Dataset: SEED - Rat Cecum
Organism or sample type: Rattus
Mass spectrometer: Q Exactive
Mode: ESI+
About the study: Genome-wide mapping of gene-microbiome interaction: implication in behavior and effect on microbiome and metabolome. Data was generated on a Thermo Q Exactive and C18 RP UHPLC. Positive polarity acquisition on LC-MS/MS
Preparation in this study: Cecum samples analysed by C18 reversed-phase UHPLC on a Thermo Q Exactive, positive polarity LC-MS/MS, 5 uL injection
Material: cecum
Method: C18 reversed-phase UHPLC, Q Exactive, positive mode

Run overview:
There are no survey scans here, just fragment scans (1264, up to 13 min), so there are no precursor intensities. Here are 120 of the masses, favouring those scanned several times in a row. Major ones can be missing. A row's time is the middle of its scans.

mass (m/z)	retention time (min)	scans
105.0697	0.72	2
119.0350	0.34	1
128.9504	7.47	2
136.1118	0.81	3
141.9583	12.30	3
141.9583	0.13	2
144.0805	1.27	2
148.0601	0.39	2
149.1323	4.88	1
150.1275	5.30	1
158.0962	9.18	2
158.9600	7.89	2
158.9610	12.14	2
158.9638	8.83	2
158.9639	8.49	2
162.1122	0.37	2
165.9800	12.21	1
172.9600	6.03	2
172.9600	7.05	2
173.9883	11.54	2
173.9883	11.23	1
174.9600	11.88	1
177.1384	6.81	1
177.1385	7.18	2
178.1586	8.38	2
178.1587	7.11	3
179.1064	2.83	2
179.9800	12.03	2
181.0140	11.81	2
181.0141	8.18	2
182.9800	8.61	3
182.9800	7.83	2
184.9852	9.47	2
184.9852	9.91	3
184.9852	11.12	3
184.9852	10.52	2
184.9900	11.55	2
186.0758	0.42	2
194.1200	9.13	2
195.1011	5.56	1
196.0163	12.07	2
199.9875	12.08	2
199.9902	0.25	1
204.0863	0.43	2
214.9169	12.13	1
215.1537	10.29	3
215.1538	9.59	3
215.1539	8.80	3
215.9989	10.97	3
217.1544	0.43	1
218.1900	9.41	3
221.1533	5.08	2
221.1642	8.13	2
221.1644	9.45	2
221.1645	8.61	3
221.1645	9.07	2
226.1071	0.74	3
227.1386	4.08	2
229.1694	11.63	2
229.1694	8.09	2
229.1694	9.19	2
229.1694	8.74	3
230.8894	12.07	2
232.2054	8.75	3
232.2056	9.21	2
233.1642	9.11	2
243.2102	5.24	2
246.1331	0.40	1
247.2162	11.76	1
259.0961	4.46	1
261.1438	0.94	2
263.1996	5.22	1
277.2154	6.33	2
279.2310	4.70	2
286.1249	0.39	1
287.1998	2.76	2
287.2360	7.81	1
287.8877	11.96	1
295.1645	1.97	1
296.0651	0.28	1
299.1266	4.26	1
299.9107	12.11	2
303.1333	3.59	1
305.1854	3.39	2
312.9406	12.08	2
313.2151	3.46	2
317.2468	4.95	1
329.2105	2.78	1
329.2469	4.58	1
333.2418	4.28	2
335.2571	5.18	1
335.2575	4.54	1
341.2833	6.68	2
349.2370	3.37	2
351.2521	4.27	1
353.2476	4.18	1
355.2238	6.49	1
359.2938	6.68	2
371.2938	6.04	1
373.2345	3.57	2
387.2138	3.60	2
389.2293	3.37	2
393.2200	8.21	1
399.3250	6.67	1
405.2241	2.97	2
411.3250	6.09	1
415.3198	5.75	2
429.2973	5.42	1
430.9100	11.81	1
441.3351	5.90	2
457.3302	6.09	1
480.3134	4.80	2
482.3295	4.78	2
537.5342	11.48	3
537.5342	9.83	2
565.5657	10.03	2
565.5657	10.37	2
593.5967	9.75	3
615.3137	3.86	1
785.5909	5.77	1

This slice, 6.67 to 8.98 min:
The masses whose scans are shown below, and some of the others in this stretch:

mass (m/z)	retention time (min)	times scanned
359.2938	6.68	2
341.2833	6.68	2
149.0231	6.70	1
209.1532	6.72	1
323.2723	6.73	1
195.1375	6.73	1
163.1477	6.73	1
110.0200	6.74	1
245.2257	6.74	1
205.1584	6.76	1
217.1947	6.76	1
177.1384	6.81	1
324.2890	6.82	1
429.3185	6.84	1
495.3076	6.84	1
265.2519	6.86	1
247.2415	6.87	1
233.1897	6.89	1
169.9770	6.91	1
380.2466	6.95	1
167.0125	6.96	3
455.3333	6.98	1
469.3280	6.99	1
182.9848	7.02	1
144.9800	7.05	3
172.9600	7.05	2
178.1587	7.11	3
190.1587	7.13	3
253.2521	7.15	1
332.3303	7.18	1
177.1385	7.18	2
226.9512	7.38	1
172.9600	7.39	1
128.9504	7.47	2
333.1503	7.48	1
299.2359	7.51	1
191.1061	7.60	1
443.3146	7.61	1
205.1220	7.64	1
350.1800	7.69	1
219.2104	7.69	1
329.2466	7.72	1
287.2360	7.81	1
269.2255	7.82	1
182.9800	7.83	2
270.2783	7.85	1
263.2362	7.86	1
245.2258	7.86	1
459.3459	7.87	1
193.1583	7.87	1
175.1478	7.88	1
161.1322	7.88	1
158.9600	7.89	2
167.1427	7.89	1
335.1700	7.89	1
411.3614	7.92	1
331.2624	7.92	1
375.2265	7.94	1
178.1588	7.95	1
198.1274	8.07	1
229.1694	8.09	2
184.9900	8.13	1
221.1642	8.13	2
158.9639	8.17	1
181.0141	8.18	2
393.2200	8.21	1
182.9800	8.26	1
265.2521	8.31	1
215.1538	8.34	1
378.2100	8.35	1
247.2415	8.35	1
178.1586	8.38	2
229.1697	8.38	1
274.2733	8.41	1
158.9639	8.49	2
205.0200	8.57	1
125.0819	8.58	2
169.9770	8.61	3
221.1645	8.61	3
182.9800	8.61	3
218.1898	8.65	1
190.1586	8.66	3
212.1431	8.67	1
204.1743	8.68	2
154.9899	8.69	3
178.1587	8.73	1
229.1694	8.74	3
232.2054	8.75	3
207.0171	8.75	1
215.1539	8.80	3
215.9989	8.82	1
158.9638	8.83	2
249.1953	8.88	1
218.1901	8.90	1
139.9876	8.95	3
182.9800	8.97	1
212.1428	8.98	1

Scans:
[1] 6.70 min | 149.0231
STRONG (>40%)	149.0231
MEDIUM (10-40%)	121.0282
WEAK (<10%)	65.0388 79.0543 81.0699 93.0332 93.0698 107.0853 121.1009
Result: Ion formula C8H5O3+; adduct and structure open. Confidence 1.00.

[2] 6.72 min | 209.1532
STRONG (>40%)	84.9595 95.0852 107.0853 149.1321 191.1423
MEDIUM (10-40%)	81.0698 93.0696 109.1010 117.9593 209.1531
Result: Ion formula C13H21O2+; adduct and structure open. Confidence 1.00.

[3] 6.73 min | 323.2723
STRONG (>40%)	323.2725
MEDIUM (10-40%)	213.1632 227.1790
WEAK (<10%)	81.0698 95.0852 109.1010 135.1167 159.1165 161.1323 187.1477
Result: Ion formula C24H35+; adduct and structure open. Confidence 0.94.

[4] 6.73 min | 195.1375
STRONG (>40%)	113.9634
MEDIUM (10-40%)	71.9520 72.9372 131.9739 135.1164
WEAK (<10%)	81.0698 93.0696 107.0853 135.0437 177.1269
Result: C12H19O2+; most likely C12H18O2 as [M+H]+. No structure assigned. Much of the strong signal is not assigned to this ion.

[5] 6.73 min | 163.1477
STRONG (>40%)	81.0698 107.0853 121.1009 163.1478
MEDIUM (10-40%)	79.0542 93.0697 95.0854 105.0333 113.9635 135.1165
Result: Assigned product ions: 135.1165 C10H15+, 121.1009 C9H13+, 107.0853 C8H11+, 95.0854 C7H11+, 93.0697 C7H9+, 81.0698 C6H9+. Ion formula C12H19+; adduct and structure open. Confidence 0.99.

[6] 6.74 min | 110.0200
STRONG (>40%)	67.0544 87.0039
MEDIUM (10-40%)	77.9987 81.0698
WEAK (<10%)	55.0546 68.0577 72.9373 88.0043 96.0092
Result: Reads as inorganic or metal-containing ion. This scan alone may not settle the call. Confidence 0.90.

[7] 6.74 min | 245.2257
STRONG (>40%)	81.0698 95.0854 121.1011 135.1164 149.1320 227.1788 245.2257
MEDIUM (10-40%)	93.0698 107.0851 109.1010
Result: Peaks explained: 149.1320 C11H17+, 135.1164 C10H15+. Ion formula C18H29+; adduct and structure open. Confidence 1.00.

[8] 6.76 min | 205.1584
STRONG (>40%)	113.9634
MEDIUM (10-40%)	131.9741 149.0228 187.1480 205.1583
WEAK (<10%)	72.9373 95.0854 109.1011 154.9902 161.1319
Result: Assigned ions: 187.1480 C14H19+, 161.1319 C12H17+, 109.1011 C8H13+, 95.0854 C7H11+. Ion formula C14H21O+; adduct and structure open. Much of the strong signal is not assigned to this ion.

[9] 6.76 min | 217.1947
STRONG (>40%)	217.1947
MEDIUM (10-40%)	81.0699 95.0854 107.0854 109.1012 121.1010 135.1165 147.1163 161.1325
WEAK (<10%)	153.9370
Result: Fragment formulas: 147.1163 C11H15+, 135.1165 C10H15+, 121.1010 C9H13+. Ion formula C16H25+; adduct and structure open. Confidence 1.00.

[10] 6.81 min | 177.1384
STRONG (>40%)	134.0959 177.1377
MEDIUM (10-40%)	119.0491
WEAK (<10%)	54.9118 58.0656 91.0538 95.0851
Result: Peaks explained: 134.0959 C9H12N+, 95.0851 C7H11+, 91.0538 C7H7+, 58.0656 C3H8N+. C11H17N2+; most likely C11H16N2 as [M+H]+. No structure assigned. Confidence 0.88.
Possible structures for C11H16N2 [M+H]+ (probability):
  1-(3-Methylphenyl)piperazine, Cc1cccc(N2CCNCC2)c1 (0.20)
  1-(4-methylphenyl)piperazine, Cc1ccc(N2CCNCC2)cc1 (0.05)
  Ortho-Methylphenylpiperazine, Cc1ccccc1N1CCNCC1 (0.03)
  1-methyl-3-phenylpiperazine, CN1CCNC(c2ccccc2)C1 (0.03)
  none of these (0.69)

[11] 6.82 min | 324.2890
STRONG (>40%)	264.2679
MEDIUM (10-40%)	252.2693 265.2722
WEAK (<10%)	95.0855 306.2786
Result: Fragment formulas: 306.2786 C20H36NO+, 264.2679 C18H34N+, 95.0855 C7H11+. [M+H-H2O]+ of Cer 18:1;O2/2:0, C20H39NO3; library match, given at the level the spectrum supports.

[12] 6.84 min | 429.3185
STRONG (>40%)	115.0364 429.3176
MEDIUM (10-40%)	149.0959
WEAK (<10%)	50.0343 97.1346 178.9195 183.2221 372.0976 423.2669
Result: Best ion formula, uncertain: C22H46NaO6+. This scan alone may not settle the call. Confidence 0.88.

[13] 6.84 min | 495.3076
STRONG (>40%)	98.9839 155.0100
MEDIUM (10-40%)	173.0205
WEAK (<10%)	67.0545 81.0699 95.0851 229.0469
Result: C24H48O8P+; most likely C24H47O8P as [M+H]+. No structure assigned. Confidence 0.99. Likely class: Glycerophospholipids.

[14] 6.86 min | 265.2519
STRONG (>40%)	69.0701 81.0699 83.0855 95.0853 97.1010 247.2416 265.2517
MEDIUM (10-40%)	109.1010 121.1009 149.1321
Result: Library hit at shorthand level: FA 18:1 | C18H34O2 | [M+H-H2O]+.

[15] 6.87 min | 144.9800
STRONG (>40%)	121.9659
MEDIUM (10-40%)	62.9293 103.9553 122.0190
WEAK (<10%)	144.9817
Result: Reads as inorganic or metal-containing ion. Confidence 0.80.

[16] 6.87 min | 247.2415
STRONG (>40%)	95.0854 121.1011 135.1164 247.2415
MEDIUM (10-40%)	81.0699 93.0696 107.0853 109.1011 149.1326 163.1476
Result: Elutes with scan 14, and the two masses fit one molecule, C18H34O2, as [M+H-H2O]+ there and [M+H-2H2O]+ here. That would make the ion C18H31+.

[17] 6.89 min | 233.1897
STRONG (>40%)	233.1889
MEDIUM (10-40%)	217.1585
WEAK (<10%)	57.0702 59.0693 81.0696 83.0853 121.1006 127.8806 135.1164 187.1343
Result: Ion formula C16H25O+; adduct and structure open. Confidence 0.98.

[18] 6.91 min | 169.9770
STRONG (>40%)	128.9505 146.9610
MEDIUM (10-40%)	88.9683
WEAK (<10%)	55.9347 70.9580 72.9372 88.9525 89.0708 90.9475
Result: Reads as inorganic or metal-containing ion. Confidence 0.80.

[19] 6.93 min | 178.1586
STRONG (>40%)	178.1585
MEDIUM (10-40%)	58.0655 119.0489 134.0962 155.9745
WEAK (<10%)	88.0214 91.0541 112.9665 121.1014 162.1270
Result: Best ion formula, uncertain: C12H20N+.

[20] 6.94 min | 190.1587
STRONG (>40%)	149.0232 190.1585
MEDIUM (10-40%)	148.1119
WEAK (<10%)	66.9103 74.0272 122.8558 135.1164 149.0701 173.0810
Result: Ion formula C13H20N+; adduct and structure open. This scan alone may not settle the call.

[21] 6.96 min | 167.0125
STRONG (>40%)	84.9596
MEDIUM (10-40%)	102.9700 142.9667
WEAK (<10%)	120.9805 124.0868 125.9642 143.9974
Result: Reads as inorganic or metal-containing ion. Confidence 0.80.

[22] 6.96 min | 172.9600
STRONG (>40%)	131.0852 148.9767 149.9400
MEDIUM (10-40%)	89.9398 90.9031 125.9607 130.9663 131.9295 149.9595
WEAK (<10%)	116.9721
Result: Reads as inorganic or metal-containing ion. Confidence 0.80.

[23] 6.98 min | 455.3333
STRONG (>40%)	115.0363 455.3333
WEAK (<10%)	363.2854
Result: Fragments: 363.2854 C21H40NaO3+, 115.0363 C3H8NaO3+. C24H48NaO6+; most likely C24H48O6 as [M+Na]+. No structure assigned. Confidence 1.00.

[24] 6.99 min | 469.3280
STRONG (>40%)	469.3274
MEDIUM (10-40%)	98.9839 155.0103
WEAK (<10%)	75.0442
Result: Best ion formula, uncertain: C28H46NaO4+. This ion alone may not settle the call. Confidence 0.70.

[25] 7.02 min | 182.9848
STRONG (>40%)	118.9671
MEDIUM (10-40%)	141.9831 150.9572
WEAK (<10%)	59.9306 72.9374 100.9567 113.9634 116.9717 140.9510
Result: Reads as inorganic or metal-containing ion. Confidence 0.80.

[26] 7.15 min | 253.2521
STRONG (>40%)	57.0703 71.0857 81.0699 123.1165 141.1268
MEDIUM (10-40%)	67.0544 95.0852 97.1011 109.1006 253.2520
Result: Ion formula C17H33O+; adduct and structure open. Confidence 1.00.

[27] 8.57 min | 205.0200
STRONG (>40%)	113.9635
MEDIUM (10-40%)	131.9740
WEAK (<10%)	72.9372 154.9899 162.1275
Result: Reads as inorganic or metal-containing ion. Confidence 0.80.

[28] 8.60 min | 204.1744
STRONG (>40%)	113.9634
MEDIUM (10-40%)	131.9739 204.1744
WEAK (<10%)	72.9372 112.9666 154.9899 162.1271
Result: Best ion formula, uncertain: C14H22N+. This spectrum alone may not be enough to confirm it. Much of the strong signal is not assigned to this ion.

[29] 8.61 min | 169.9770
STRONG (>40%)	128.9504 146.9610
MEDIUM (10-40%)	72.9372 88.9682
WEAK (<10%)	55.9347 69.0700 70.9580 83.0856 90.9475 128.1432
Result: Reads as inorganic or metal-containing ion. Confidence 0.80.

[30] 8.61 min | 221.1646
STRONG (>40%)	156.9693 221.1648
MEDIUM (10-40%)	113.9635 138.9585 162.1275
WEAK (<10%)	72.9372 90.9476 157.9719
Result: Reads as inorganic or metal-containing ion. Confidence 0.80.

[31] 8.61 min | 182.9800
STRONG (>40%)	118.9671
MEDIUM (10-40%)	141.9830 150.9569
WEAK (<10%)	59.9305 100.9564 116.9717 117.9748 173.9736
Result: Reads as inorganic or metal-containing ion. Confidence 0.80.

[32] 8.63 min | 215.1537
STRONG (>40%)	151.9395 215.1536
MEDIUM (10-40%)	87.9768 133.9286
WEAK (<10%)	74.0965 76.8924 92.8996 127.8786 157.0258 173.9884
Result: Reads as inorganic or metal-containing ion. Confidence 0.80.

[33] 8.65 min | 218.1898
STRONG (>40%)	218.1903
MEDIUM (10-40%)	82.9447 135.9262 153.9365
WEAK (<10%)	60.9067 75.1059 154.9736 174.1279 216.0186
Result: Reads as inorganic or metal-containing ion. This scan alone may not settle the call. Confidence 0.78.

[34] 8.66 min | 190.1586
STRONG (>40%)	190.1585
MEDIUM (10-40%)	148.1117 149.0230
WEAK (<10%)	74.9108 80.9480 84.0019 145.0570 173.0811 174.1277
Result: Ion formula C13H20N+; adduct and structure open.

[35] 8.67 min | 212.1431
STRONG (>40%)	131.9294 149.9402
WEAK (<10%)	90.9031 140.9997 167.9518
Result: Reads as inorganic or metal-containing ion. Confidence 0.80.

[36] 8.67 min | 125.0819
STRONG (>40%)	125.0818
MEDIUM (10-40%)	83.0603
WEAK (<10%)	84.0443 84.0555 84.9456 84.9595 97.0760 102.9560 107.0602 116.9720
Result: Assigned product ions: 84.0555 C3H6N3+, 83.0603 C4H7N2+. Best ion formula, uncertain: C5H9N4+. Confidence 0.88.

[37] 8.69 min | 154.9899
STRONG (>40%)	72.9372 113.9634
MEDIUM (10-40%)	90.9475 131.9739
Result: Reads as inorganic or metal-containing ion. Confidence 0.80.

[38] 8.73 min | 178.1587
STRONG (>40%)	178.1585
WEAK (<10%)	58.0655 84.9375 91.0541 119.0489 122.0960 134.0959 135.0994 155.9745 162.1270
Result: Peaks explained: 162.1270 C11H16N+, 134.0959 C9H12N+, 58.0655 C3H8N+. Best ion formula, uncertain: C12H20N+. Confidence 0.60.

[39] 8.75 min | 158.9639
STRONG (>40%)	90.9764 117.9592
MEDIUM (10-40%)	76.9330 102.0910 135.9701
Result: Reads as salt cluster ion. Confidence 0.80.

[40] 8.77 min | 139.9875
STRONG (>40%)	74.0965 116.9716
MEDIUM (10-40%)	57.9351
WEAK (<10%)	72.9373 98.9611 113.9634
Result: Reads as inorganic or metal-containing ion. Confidence 0.80.

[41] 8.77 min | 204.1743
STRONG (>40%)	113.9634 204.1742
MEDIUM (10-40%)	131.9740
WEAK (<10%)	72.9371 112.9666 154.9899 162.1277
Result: Best ion formula, uncertain: C14H22N+. This spectrum alone may not be enough to confirm it. Much of the strong signal is not assigned to this ion.

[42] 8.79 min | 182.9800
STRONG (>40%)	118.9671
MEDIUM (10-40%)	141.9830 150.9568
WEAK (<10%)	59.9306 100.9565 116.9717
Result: Reads as inorganic or metal-containing ion. Confidence 0.80.

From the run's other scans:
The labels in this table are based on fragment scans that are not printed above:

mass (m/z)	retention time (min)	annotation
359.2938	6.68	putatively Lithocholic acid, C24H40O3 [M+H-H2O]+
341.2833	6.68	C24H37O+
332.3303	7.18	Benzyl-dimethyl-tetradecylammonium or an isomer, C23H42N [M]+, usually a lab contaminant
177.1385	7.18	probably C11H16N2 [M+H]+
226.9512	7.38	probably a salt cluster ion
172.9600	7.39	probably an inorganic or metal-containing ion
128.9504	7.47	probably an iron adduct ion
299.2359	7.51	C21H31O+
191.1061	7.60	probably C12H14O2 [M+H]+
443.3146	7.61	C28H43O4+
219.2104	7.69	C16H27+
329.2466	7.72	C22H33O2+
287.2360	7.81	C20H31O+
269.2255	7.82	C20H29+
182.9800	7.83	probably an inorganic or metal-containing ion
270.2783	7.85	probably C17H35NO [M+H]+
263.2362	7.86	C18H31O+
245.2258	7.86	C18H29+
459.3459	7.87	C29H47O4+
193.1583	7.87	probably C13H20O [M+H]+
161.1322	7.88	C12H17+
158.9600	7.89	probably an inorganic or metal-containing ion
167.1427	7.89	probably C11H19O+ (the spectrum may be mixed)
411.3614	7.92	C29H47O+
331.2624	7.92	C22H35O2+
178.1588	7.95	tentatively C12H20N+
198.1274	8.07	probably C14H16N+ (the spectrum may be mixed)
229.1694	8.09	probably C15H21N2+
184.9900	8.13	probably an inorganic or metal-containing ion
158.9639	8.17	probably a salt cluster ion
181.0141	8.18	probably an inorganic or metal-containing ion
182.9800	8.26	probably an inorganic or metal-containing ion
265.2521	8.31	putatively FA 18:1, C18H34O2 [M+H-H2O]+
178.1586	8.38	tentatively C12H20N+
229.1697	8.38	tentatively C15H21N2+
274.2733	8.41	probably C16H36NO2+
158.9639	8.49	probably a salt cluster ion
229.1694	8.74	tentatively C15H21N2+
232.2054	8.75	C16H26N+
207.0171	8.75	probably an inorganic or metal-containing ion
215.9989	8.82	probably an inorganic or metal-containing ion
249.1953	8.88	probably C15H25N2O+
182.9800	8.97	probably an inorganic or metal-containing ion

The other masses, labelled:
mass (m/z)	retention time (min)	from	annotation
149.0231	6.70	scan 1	C8H5O3+
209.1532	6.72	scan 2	C13H21O2+
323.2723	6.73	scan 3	C24H35+
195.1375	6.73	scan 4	probably C12H18O2 [M+H]+ (the spectrum may be mixed)
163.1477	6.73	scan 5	C12H19+
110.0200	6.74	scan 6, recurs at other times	probably an inorganic or metal-containing ion (perhaps background, or a peak's tail)
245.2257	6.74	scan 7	C18H29+
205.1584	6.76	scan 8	probably C14H21O+ (the spectrum may be mixed)
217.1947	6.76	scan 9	C16H25+
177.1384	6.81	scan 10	probably C11H16N2 [M+H]+
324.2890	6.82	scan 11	putatively Cer 18:1;O2/2:0, C20H39NO3 [M+H-H2O]+
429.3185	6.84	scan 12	tentatively C22H46NaO6+
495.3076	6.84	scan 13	probably C24H47O8P [M+H]+
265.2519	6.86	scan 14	putatively FA 18:1, C18H34O2 [M+H-H2O]+
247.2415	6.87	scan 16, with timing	probably [M+H-2H2O]+ of the molecule that gives 265.2519 (putatively FA 18:1)
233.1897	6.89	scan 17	C16H25O+
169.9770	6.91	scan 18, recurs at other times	probably an inorganic or metal-containing ion (perhaps background, or a peak's tail)
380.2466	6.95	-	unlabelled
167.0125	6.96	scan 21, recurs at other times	probably an inorganic or metal-containing ion (perhaps background, or a peak's tail)
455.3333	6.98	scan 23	probably C24H48O6 [M+Na]+
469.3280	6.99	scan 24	tentatively C28H46NaO4+
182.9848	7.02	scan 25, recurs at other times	probably an inorganic or metal-containing ion (perhaps background, or a peak's tail)
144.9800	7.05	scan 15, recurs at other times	probably an inorganic or metal-containing ion (perhaps background, or a peak's tail)
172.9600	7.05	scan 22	probably an inorganic or metal-containing ion
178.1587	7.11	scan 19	tentatively C12H20N+
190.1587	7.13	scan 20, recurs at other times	probably C13H20N+ (perhaps background, or a peak's tail)
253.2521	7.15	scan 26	C17H33O+
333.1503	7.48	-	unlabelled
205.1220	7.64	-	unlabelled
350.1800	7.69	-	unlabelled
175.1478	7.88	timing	probably [M+H-H2O]+ of the molecule that gives 193.1583 (C13H20O)
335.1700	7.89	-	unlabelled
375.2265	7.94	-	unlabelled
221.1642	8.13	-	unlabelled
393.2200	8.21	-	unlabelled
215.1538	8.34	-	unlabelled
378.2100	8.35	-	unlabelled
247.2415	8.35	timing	probably [M+H-2H2O]+ of the molecule that gives 265.2521 (putatively FA 18:1)
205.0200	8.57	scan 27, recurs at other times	probably an inorganic or metal-containing ion (perhaps background, or a peak's tail)
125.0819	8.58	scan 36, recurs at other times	tentatively C5H9N4+ (perhaps background, or a peak's tail)
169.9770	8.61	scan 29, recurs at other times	probably an inorganic or metal-containing ion (perhaps background, or a peak's tail)
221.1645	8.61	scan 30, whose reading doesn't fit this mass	unlabelled
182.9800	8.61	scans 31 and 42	probably an inorganic or metal-containing ion
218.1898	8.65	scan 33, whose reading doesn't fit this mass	unlabelled
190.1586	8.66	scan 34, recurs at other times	probably C13H20N+ (perhaps background, or a peak's tail)
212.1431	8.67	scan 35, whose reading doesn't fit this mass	unlabelled
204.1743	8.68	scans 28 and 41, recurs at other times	tentatively C14H22N+ (the spectrum may be mixed) (perhaps background, or a peak's tail)
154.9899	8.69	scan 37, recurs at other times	probably an inorganic or metal-containing ion (perhaps background, or a peak's tail)
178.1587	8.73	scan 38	tentatively C12H20N+
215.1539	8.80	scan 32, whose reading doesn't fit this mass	unlabelled
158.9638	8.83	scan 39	probably a salt cluster ion
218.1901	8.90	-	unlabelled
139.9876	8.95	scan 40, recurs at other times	probably an inorganic or metal-containing ion (perhaps background, or a peak's tail)
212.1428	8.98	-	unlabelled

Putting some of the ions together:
- At 6.86 min, 2 masses probably come from one molecule, putatively FA 18:1 (C18H34O2): 265.2519 [M+H-H2O]+ and 247.2415 [M+H-2H2O]+.
- At 7.87 min, 2 masses probably come from one molecule, C13H20O: 193.1583 [M+H]+ and 175.1478 [M+H-H2O]+.
- At 8.31 min, 2 masses probably come from one molecule, putatively FA 18:1 (C18H34O2): 265.2521 [M+H-H2O]+ and 247.2415 [M+H-2H2O]+.